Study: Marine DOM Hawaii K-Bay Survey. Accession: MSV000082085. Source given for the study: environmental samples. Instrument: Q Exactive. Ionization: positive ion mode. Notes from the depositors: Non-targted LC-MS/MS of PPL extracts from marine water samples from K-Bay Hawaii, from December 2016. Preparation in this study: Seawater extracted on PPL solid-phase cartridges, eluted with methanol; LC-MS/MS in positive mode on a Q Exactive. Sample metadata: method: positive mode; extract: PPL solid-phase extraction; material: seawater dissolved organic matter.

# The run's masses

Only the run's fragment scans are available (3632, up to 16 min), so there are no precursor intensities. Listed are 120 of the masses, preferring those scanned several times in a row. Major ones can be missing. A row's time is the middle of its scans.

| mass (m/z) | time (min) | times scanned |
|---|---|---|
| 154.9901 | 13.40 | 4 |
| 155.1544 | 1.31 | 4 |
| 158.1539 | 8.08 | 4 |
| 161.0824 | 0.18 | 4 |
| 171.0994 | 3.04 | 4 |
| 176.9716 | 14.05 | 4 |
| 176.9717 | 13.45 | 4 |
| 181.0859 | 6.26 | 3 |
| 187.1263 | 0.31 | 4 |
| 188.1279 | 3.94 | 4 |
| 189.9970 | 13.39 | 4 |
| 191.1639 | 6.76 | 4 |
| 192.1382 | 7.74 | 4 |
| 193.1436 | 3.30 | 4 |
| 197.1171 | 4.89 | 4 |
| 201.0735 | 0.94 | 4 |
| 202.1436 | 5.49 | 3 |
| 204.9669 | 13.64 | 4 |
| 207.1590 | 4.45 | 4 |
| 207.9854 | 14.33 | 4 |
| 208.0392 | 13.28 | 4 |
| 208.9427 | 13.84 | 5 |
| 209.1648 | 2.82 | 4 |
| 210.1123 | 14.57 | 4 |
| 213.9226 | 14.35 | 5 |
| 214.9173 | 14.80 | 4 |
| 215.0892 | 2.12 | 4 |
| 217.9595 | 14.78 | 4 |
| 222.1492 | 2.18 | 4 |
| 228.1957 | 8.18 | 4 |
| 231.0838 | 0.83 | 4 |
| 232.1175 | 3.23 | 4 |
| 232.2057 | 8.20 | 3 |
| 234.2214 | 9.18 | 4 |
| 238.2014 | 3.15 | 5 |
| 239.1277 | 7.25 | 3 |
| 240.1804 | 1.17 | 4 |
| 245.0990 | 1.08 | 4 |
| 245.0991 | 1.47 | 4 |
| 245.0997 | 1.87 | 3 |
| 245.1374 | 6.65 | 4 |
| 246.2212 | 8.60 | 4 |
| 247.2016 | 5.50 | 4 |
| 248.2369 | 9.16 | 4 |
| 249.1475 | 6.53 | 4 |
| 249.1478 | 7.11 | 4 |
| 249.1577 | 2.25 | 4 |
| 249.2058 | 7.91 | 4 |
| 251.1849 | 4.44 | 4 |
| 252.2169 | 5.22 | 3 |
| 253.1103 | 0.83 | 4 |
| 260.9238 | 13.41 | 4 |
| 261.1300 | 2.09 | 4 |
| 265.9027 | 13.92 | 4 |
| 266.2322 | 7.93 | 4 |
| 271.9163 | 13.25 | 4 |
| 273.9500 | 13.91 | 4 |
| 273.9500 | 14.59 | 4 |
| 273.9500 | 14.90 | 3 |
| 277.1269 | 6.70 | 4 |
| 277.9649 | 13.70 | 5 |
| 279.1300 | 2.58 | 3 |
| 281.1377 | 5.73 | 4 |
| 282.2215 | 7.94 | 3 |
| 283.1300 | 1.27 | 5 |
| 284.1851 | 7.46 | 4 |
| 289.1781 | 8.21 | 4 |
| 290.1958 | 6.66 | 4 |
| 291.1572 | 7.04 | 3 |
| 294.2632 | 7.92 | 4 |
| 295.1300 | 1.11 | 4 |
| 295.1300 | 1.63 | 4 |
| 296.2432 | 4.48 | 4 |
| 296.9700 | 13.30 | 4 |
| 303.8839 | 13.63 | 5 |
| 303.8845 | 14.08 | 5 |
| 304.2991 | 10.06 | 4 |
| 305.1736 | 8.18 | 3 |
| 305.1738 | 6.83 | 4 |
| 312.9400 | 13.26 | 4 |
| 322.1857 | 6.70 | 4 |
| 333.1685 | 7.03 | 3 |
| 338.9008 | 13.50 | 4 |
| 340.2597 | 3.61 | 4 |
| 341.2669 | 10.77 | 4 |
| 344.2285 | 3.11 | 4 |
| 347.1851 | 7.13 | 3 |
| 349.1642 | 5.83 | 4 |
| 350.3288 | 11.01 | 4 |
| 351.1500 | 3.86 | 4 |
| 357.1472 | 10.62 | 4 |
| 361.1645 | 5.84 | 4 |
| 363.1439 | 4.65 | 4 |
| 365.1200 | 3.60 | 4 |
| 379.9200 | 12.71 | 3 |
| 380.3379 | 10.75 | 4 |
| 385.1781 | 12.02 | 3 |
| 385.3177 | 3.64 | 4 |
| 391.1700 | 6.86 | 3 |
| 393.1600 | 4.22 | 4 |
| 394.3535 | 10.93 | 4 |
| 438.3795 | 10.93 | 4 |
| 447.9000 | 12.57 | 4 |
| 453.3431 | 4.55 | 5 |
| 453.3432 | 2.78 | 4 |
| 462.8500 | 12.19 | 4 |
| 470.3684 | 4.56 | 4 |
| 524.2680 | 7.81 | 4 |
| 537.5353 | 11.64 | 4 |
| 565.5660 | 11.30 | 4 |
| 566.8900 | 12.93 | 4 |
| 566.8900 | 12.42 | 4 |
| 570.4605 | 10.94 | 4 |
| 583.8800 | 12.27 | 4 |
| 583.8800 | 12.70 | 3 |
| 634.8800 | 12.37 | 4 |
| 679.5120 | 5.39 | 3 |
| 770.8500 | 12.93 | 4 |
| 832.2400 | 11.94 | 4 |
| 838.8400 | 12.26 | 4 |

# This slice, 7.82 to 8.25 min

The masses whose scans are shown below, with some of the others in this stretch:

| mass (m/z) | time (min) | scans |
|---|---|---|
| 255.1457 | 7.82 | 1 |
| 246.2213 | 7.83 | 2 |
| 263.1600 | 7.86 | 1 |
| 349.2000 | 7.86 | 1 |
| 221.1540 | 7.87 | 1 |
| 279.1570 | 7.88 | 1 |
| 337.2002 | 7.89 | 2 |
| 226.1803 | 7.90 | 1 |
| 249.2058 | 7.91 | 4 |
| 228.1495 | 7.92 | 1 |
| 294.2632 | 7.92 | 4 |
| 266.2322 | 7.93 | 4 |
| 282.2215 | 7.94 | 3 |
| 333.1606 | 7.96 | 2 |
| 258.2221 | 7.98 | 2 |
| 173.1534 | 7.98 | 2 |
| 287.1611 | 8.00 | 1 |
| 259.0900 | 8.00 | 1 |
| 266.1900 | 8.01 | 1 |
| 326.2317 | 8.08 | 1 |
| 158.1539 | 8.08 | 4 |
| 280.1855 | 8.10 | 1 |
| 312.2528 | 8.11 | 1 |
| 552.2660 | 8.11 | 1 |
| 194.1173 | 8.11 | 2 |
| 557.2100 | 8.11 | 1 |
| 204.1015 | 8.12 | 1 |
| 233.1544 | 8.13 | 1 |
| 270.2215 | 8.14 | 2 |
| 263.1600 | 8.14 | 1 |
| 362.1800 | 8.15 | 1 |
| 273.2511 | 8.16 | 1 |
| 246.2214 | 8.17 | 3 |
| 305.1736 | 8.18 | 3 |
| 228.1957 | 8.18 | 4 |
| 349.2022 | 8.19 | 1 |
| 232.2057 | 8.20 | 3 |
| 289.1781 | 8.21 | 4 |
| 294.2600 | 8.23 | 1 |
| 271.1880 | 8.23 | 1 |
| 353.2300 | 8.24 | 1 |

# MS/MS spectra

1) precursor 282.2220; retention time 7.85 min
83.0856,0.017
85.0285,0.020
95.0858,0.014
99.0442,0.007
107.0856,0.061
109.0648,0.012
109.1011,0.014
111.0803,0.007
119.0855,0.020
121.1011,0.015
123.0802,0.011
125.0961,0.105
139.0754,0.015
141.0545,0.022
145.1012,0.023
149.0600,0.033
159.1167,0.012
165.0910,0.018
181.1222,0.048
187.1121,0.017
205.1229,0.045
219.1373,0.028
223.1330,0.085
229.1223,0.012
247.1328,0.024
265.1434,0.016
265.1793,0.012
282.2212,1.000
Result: Low-mass fragments fit 159.1167 C12H15+, 145.1012 C11H13+, 121.1011 C9H13+, 119.0855 C9H11+, 109.1011 C8H13+, 107.0856 C8H11+, 95.0858 C7H11+, 83.0856 C6H11+. No confident formula. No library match.

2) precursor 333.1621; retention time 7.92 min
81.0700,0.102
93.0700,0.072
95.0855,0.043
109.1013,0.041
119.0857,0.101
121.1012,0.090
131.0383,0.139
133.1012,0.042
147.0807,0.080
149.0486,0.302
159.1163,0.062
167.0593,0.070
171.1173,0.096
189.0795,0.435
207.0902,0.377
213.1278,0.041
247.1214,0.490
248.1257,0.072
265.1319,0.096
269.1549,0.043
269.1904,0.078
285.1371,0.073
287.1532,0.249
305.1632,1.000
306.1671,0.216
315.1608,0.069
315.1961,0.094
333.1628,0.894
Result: Reads as metal adduct ion. (p = 0.54)

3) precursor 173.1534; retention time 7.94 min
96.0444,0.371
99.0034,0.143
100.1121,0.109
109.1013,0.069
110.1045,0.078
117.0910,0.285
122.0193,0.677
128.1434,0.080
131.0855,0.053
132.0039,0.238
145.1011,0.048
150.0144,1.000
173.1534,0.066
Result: C10H21O2+; most likely C10H20O2 as [M+H]+. No structure assigned. Some main peaks are unassigned, so the spectrum may be mixed.

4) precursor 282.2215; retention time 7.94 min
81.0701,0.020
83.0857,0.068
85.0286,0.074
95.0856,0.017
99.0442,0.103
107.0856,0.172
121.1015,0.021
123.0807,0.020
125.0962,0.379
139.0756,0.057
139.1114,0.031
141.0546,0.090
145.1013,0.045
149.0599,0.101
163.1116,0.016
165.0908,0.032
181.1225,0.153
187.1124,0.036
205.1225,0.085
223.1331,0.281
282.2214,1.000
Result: Low-mass fragments fit 145.1013 C11H13+, 121.1015 C9H13+, 107.0856 C8H11+, 83.0857 C6H11+, 81.0701 C6H9+. No confident formula. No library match.

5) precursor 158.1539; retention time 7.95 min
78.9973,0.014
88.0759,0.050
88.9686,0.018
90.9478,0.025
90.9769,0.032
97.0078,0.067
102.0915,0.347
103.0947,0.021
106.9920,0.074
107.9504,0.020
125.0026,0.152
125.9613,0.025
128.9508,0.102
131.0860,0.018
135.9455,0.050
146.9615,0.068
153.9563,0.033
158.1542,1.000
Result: C9H20NO+; most likely C9H19NO as [M+H]+. No structure assigned.

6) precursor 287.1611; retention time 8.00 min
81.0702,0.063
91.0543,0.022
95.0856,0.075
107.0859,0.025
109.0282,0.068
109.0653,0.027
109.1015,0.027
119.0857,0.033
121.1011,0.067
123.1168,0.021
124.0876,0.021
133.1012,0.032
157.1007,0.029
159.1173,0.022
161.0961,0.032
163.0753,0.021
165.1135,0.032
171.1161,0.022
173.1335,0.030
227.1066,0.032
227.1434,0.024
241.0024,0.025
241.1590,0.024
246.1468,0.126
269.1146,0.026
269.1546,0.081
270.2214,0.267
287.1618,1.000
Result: Low-mass fragments fit 173.1335 C13H17+, 159.1173 C12H15+, 133.1012 C10H13+, 123.1168 C9H15+, 121.1011 C9H13+, 119.0857 C9H11+, 109.1015 C8H13+, 109.0653 C7H9O+, 107.0859 C8H11+, 95.0856 C7H11+, 91.0543 C7H7+, 81.0702 C6H9+. No confident formula. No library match.

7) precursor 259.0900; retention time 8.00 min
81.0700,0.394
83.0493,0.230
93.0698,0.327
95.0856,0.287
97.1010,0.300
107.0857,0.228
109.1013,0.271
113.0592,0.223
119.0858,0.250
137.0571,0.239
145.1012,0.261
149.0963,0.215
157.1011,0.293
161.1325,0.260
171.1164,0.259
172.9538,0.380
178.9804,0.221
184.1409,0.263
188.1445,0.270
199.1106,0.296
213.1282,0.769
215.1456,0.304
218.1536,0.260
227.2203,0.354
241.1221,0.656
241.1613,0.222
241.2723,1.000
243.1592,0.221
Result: Low-mass fragments fit 157.1011 C12H13+, 145.1012 C11H13+, 119.0858 C9H11+, 107.0857 C8H11+, 95.0856 C7H11+, 93.0698 C7H9+, 81.0700 C6H9+. No confident formula. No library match.

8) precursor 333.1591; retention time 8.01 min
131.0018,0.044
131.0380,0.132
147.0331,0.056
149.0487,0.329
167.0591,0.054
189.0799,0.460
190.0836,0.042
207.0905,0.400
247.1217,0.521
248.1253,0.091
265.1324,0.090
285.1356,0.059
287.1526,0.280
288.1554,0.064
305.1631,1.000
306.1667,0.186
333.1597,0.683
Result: C21H21N2O2+; most likely C21H20N2O2 as [M+H]+. No structure assigned. (p = 0.75).
Fragment ions: m/z 189.0799 C11H11NO2+•; m/z 207.0905 C14H11N2+ (C7H10O2 lost); m/z 247.1217 C17H15N2+ (C4H6O2 lost); m/z 265.1324 C17H17N2O+ (C4H4O lost); m/z 287.1526 C20H19N2+ (CH2O2 lost); m/z 305.1631 C20H21N2O+ (CO lost); m/z 333.1597 C21H21N2O2+ precursor

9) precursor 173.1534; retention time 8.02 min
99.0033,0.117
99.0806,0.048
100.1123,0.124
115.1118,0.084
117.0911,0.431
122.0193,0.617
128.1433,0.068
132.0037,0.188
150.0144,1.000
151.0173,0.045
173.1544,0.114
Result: C10H21O2+; most likely C10H20O2 as [M+H]+. No structure assigned. Some main peaks are unassigned, so the spectrum may be mixed.

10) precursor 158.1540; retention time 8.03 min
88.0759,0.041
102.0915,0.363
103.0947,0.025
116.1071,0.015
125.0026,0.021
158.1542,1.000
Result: C9H20NO+; most likely C9H19NO as [M+H]+. No structure assigned. (p = 0.97).
Fragment ions: m/z 88.0759 C4H10NO+ (C5H10 lost); m/z 102.0915 C5H12NO+ (C4H8 lost); m/z 116.1071 C6H14NO+ (C3H6 lost); m/z 158.1542 C9H20NO+ precursor
Ranked candidates for C9H19NO [M+H]+: N-(2-methylpropyl)pentanamide, CCCCC(=O)NCC(C)C (0.06); N,N-dibutylformamide, CCCCN(C=O)CCCC (0.03); 3-methyl-N-(2-methylpropyl)butanamide, CC(C)CNC(=O)CC(C)C (0.03); not listed (0.88)

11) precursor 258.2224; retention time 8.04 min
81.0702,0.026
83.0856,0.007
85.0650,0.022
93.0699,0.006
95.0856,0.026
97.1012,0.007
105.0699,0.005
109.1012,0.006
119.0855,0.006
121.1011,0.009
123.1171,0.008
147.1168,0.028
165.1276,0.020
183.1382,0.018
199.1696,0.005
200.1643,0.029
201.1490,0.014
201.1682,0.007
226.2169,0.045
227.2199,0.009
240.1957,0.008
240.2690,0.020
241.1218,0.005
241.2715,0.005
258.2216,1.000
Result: Low-mass fragments fit 147.1168 C11H15+, 123.1171 C9H15+, 121.1011 C9H13+, 119.0855 C9H11+, 109.1012 C8H13+, 105.0699 C8H9+, 97.1012 C7H13+, 95.0856 C7H11+, 93.0699 C7H9+, 83.0856 C6H11+, 81.0702 C6H9+. No confident formula. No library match.

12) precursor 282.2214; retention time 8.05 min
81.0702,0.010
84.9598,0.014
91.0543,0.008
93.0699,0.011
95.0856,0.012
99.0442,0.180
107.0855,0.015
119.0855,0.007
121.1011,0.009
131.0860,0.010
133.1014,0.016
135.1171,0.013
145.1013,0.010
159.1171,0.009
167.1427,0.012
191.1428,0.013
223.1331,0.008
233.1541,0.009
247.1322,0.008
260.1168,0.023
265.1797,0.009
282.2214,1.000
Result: Low-mass fragments fit 145.1013 C11H13+, 135.1171 C10H15+, 133.1014 C10H13+, 131.0860 C10H11+, 107.0855 C8H11+, 95.0856 C7H11+, 93.0699 C7H9+, 81.0702 C6H9+. No confident formula. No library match.

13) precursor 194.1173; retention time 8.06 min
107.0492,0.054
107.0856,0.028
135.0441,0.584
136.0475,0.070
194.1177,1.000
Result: The ion is C11H16NO2+. (p = 0.99).
Fragment ions: m/z 107.0492 C7H7O+ (C4H9NO lost); m/z 107.0856 C8H11+ (C3H5NO2 lost); m/z 135.0441 C8H7O2+ (C3H9N lost); m/z 194.1177 C11H16NO2+ precursor

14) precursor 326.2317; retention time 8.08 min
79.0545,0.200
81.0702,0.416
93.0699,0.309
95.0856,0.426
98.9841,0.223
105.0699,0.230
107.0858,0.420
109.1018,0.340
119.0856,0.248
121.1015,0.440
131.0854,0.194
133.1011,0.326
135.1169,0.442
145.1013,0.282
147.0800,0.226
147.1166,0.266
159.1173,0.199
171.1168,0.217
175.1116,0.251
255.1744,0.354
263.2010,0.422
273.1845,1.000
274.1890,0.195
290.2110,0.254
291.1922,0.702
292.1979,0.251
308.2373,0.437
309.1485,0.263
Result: The ion is C18H32NO4+. (p = 0.99).
Fragment ions: m/z 79.0545 C6H7+; m/z 81.0702 C6H9+; m/z 93.0699 C7H9+; m/z 95.0856 C7H11+; m/z 105.0699 C8H9+; m/z 107.0858 C8H11+; m/z 109.1018 C8H13+; m/z 119.0856 C9H11+; m/z 121.1015 C9H13+; m/z 131.0854 C10H11+; m/z 133.1011 C10H13+ (C8H19NO4 lost); m/z 135.1169 C10H15+ (C8H17NO4 lost); m/z 145.1013 C11H13+; m/z 147.0800 C10H11O+; m/z 147.1166 C11H15+ (C7H17NO4 lost); m/z 159.1173 C12H15+; m/z 171.1168 C13H15+; m/z 175.1116 C12H15O+; m/z 255.1744 C18H23O+; m/z 263.2010 C17H27O2+ (CH5NO2 lost); m/z 273.1845 C18H25O2+ (2 H2O + NH3 lost); m/z 290.2110 C18H28NO2+ (2 H2O lost)

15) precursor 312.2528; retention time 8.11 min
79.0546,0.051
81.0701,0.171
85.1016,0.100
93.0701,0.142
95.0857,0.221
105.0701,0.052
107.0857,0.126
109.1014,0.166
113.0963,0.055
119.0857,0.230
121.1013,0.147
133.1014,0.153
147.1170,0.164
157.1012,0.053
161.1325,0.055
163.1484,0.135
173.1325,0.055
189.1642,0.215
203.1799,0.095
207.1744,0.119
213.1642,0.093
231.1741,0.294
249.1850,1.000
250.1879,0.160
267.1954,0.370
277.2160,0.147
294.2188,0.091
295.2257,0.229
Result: The ion is C18H34NO3+. (p = 0.99).
Fragment ions: m/z 79.0546 C6H7+; m/z 81.0701 C6H9+; m/z 85.1016 C6H13+; m/z 93.0701 C7H9+; m/z 95.0857 C7H11+; m/z 105.0701 C8H9+; m/z 107.0857 C8H11+; m/z 109.1014 C8H13+; m/z 113.0963 C7H13O+ (C11H21NO2 lost); m/z 119.0857 C9H11+; m/z 121.1013 C9H13+ (C9H21NO3 lost); m/z 133.1014 C10H13+; m/z 147.1170 C11H15+; m/z 157.1012 C12H13+; m/z 161.1325 C12H17+; m/z 163.1484 C12H19+ (C6H15NO3 lost); m/z 203.1799 C15H23+; m/z 207.1744 C14H23O+ (C4H11NO2 lost); m/z 213.1642 C16H21+; m/z 231.1741 C16H23O+; m/z 249.1850 C16H25O2+; m/z 267.1954 C16H27O3+ (C2H7N lost); m/z 277.2160 C18H29O2+ (H2O + NH3 lost); m/z 295.2257 C18H31O3+ (NH3 lost)

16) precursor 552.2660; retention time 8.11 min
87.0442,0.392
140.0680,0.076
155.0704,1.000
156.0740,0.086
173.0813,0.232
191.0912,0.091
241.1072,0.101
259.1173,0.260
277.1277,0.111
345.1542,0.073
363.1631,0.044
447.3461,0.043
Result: [M+NH4]+ of C24H38O13, probably CC(O)CC(=O)OC(C)CC(=O)OC(C)CC(=O)OC(C)CC(=O)OC(C)CC(=O)OC(C)CC(=O)O. (p = 0.75).
Fragment ions: m/z 87.0442 C4H7O2+; m/z 155.0704 C8H11O3+; m/z 173.0813 C8H13O4+; m/z 191.0912 C8H15O5+; m/z 241.1072 C12H17O5+; m/z 259.1173 C12H19O6+; m/z 277.1277 C12H21O7+; m/z 345.1542 C16H25O8+; m/z 363.1631 C16H27O9+ (C8H15NO4 lost)
Ranked candidates for C24H38O13 [M+NH4]+: CC(O)CC(=O)OC(C)CC(=O)OC(C)CC(=O)OC(C)CC(=O)OC(C)CC(=O)OC(C)CC(=O)O (0.75); not listed (0.25)

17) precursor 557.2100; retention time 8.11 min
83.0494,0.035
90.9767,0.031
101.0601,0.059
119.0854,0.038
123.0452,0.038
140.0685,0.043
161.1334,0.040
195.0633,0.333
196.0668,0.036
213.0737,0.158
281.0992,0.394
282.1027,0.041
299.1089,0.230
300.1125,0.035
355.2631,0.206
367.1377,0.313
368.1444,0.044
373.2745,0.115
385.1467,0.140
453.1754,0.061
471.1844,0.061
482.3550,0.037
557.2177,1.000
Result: Low-mass fragments fit 161.1334 C12H17+, 123.0452 C7H7O2+, 119.0854 C9H11+. No confident formula. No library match.

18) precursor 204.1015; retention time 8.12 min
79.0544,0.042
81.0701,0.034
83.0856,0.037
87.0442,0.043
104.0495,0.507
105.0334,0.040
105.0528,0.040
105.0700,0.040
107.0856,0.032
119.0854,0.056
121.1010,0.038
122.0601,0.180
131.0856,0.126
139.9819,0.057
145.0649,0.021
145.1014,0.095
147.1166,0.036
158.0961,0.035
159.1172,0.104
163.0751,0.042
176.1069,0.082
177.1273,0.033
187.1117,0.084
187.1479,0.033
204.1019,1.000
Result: C12H14NO2+; most likely C12H13NO2 as [M+H]+. No structure assigned. (p = 0.84).
Fragment ions: m/z 79.0544 C6H7+ (C6H7NO2 lost); m/z 81.0701 C6H9+ (C6H5NO2 lost); m/z 83.0856 C6H11+ (C6H3NO2 lost); m/z 87.0442 C4H7O2+ (C8H7N lost); m/z 104.0495 C7H6N+ (C5H8O2 lost); m/z 105.0334 C7H5O+ (C5H9NO lost); m/z 105.0700 C8H9+ (C4H5NO2 lost); m/z 107.0856 C8H11+ (C4H3NO2 lost); m/z 119.0854 C9H11+ (C3H3NO2 lost); m/z 121.1010 C9H13+ (C3HNO2 lost); m/z 122.0601 C7H8NO+ (C5H6O lost); m/z 131.0856 C10H11+ (C2H3NO2 lost); m/z 145.0649 C10H9O+ (C2H5NO lost); m/z 145.1014 C11H13+ (CHNO2 lost); m/z 158.0961 C11H12N+ (CH2O2 lost); m/z 163.0751 C10H11O2+ (C2H3N lost); m/z 176.1069 C11H14NO+ (CO lost); m/z 204.1019 C12H14NO2+ precursor
Ranked candidates for C12H13NO2 [M+H]+: 2-phenyl-4-propan-2-yl-4H-1,3-oxazol-5-one, CC(C)C1N=C(c2ccccc2)OC1=O (0.07); 4-phenyl-2-propan-2-yl-2H-1,3-oxazol-5-one, CC(C)C1N=C(c2ccccc2)C(=O)O1 (0.06); 4-ethyl-4-methyl-2-phenyl-1,3-oxazol-5-one, CCC1(C)N=C(c2ccccc2)OC1=O (0.04); not listed (0.83)

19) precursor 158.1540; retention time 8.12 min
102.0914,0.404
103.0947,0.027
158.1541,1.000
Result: C9H20NO+; most likely C9H19NO as [M+H]+. No structure assigned. (p = 0.99).
Fragment ions: m/z 102.0914 C5H12NO+ (C4H8 lost); m/z 158.1541 C9H20NO+ precursor
Ranked candidates for C9H19NO [M+H]+: N-(2-methylpropyl)pentanamide, CCCCC(=O)NCC(C)C (0.06); N,N-dibutylformamide, CCCCN(C=O)CCCC (0.03); 3-methyl-N-(2-methylpropyl)butanamide, CC(C)CNC(=O)CC(C)C (0.03); not listed (0.88)

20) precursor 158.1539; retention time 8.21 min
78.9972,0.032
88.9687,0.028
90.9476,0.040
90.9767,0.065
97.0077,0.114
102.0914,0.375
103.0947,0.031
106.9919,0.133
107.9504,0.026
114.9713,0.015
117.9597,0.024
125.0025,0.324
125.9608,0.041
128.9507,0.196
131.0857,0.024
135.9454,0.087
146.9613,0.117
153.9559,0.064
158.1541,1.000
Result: C9H20NO+; most likely C9H19NO as [M+H]+. No structure assigned.

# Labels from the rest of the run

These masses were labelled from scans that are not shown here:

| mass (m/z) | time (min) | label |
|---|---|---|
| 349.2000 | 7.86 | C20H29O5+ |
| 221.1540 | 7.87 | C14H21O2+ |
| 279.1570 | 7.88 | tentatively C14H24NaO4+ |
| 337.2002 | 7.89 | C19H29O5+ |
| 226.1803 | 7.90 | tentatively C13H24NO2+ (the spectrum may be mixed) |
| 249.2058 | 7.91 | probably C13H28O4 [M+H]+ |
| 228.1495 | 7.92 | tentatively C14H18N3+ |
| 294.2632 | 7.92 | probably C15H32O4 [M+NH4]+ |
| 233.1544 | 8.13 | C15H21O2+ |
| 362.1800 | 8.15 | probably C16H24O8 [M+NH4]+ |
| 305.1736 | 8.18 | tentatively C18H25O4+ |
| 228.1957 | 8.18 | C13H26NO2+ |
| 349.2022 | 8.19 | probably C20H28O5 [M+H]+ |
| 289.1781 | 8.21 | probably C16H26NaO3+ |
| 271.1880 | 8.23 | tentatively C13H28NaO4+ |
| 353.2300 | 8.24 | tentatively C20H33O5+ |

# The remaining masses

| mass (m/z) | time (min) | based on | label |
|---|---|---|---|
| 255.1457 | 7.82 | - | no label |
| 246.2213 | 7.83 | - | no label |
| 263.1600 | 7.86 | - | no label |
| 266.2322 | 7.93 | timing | probably [M+NH4]+ of the molecule that gives 249.2058 (C13H28O4) |
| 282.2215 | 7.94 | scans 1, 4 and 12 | no label |
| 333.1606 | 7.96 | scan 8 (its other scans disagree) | probably C21H20N2O2 [M+H]+ |
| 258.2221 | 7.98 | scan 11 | no label |
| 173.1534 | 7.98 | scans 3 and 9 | probably C10H20O2 [M+H]+ (the spectrum may be mixed) |
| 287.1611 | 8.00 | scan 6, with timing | probably [M+K]+ of the molecule that gives 249.2058 (C13H28O4) |
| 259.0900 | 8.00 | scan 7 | no label |
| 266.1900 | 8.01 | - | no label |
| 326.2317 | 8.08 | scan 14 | C18H32NO4+ |
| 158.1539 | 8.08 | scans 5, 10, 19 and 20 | probably C9H19NO [M+H]+ |
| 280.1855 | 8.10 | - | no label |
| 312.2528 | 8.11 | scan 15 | C18H34NO3+ |
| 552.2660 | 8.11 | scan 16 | likely CC(O)CC(=O)OC(C)CC(=O)OC(C)CC(=O)OC(C)CC(=O)OC(C)CC(=O)OC(C)CC(=O)O, C24H38O13 [M+NH4]+, usually a lab contaminant |
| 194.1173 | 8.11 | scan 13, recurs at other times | C11H16NO2+ (perhaps background, or a peak's tail) |
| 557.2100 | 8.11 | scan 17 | no label |
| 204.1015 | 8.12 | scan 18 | probably C12H13NO2 [M+H]+ |
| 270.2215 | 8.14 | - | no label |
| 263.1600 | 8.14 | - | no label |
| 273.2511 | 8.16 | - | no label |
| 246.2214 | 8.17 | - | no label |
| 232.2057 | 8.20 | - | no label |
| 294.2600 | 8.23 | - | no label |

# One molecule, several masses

- At 7.91 min, 3 masses probably come from one molecule, C13H28O4: 249.2058 [M+H]+, 266.2322 [M+NH4]+ and 287.1611 [M+K]+.